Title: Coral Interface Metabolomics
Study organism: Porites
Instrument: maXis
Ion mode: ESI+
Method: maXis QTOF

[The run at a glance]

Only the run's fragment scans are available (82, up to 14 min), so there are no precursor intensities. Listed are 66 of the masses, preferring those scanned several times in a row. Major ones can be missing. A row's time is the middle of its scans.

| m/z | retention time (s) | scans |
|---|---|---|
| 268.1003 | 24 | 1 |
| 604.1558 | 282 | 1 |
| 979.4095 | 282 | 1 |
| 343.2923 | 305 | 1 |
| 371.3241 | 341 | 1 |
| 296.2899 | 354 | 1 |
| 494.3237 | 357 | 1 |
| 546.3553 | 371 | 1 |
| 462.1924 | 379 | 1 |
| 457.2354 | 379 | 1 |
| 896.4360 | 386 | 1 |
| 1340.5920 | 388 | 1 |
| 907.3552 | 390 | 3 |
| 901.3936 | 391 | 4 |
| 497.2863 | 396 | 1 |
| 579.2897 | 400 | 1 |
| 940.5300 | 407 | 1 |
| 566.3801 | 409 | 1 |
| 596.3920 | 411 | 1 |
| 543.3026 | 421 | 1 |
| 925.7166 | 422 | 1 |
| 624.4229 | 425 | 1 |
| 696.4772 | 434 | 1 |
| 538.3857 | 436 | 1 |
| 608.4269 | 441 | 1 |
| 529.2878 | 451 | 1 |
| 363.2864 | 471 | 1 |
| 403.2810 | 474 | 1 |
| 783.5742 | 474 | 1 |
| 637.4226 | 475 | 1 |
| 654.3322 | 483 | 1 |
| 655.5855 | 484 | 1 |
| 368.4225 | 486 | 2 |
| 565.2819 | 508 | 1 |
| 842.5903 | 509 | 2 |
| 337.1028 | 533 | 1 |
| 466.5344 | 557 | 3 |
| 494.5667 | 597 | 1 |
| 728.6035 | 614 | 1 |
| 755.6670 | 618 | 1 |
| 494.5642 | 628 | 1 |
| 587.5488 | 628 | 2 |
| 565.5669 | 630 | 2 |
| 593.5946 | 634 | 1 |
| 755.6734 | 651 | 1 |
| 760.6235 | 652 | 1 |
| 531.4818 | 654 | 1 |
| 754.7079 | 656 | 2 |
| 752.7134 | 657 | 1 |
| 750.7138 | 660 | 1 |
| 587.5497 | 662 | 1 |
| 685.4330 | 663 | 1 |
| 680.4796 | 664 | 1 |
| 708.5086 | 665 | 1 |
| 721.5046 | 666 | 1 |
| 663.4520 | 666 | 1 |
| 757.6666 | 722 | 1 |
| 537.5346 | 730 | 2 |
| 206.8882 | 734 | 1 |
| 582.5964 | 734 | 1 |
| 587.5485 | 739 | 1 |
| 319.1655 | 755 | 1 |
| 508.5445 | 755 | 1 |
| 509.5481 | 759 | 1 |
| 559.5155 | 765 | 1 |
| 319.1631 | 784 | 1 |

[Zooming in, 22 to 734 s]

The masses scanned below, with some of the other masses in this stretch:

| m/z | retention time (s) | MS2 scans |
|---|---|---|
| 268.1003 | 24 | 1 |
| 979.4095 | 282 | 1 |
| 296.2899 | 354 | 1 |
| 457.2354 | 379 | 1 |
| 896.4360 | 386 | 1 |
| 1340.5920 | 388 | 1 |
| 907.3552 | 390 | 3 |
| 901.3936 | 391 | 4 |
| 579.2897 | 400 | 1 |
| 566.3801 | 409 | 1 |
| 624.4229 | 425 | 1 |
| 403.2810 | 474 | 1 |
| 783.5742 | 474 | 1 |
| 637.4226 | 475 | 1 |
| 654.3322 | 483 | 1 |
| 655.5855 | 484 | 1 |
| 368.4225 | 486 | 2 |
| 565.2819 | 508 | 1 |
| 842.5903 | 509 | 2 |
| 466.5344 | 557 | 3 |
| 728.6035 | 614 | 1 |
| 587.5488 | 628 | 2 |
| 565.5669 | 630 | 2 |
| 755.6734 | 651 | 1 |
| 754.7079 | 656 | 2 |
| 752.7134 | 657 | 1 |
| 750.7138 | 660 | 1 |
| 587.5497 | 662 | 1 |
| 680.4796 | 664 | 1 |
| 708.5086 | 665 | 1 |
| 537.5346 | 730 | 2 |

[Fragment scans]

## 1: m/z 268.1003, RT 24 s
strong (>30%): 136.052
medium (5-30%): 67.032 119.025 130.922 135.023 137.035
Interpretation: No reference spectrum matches. Candidate ion formulas, none certain: C13H18NO3S+ 0.16.

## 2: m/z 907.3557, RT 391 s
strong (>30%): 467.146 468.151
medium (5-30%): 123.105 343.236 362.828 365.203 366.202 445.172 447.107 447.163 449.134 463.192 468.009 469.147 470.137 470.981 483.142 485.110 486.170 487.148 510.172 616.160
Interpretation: Ion formula probably C42H60NaO20+.
Peak formulas, by exact mass: m/z 445.172 C20H29O11+

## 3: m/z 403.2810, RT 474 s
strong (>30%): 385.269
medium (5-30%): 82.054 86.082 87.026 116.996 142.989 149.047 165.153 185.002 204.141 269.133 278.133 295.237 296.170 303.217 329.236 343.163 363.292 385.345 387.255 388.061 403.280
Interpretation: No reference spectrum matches. Candidate ion formulas, none certain: C20H39N2O6+ 0.27.

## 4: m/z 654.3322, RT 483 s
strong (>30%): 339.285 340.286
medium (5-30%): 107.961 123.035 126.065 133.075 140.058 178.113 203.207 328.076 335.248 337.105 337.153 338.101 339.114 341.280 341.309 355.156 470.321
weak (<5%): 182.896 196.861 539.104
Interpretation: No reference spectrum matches. Formula: undetermined. By mass alone: 133.075 C8H9N2+, 126.065 C5H8N3O+.

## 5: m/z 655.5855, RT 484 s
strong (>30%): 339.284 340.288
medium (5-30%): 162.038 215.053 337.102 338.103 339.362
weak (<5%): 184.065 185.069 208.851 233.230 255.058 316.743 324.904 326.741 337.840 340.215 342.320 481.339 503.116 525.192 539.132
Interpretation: Ion formula probably C38H80NaO6+. This scan alone may not settle the call.

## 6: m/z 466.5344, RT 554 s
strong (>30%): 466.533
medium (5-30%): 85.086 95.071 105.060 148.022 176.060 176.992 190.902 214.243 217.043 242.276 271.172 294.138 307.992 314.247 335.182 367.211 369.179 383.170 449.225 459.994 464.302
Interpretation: Ion formula probably C32H68N+.

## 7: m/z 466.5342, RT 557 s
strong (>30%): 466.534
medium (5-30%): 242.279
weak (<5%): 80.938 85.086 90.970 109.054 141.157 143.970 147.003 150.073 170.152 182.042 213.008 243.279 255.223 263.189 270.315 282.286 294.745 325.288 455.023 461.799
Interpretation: Ion formula probably C32H68N+.

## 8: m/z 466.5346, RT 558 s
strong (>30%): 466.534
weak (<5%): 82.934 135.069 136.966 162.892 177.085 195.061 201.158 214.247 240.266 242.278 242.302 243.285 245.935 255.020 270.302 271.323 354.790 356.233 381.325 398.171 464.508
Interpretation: Ion formula probably C32H68N+. This scan alone may not settle the call.

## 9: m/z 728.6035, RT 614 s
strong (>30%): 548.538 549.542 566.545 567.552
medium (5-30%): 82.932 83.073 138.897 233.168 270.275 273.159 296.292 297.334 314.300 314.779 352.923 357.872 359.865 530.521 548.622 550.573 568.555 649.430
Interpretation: The ion is C42H82NO8+.

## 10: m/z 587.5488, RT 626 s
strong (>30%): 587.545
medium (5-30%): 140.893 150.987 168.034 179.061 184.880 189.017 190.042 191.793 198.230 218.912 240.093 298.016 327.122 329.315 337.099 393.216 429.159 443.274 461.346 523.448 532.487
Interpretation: Ion formula probably C36H72N2NaO2+. Another ion of the same compound would help confirm this.

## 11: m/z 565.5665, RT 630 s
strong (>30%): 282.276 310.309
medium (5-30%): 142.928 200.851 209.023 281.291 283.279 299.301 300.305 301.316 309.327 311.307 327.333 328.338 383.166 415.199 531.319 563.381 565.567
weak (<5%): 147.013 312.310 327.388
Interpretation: Ion formula probably C36H73N2O2+. This scan alone may not settle the call. Some main peaks are unassigned, so the spectrum may be mixed.

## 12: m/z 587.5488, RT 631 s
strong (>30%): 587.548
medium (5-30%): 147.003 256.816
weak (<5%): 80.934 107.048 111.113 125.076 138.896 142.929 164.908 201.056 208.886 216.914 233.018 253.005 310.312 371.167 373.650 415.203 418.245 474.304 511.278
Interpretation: Ion formula probably C36H72N2NaO2+. Another ion of the same compound would help confirm this.

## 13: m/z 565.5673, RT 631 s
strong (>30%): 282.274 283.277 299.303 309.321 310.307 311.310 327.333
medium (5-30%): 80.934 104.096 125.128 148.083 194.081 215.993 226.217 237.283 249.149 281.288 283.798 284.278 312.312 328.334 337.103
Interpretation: Likely formula C36H72N2O2 ([M+H]+, ion C36H73N2O2+). Some main peaks are unassigned, so the spectrum may be mixed.

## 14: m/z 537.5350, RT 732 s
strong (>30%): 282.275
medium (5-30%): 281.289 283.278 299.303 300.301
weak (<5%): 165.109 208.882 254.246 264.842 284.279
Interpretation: Ion formula probably C34H69N2O2+. This scan alone may not settle the call. Some main peaks are unassigned, so the spectrum may be mixed.

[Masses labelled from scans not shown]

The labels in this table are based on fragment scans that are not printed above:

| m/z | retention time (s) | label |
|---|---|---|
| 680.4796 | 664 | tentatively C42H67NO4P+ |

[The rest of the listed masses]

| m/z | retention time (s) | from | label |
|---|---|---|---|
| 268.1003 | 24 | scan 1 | unlabelled |
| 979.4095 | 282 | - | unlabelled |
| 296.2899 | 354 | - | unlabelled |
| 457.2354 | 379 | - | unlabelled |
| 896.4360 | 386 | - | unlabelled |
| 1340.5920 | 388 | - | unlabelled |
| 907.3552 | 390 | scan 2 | tentatively C42H60NaO20+ |
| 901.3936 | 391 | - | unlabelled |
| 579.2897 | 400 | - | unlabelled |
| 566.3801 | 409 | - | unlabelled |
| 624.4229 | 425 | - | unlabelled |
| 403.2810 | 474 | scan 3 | unlabelled |
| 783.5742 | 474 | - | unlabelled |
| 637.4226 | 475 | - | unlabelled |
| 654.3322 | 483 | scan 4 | unlabelled |
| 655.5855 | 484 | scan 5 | tentatively C38H80NaO6+ |
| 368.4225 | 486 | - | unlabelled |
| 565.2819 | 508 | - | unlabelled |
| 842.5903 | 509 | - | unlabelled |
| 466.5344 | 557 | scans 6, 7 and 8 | tentatively C32H68N+ |
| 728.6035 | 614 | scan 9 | probably C42H82NO8+ |
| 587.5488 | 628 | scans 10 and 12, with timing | probably [M+Na]+ of the molecule that gives 565.5669 (C36H72N2O2) |
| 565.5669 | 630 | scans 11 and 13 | probably C36H72N2O2 [M+H]+ (the spectrum may be mixed) |
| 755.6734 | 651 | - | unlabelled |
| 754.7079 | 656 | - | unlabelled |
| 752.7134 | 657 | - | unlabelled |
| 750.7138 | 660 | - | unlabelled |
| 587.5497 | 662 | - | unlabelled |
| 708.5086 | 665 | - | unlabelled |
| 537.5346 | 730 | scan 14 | tentatively C34H69N2O2+ (the spectrum may be mixed) |

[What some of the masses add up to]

- At 630 s, 2 masses probably come from one molecule, C36H72N2O2: 565.5669 [M+H]+ and 587.5488 [M+Na]+.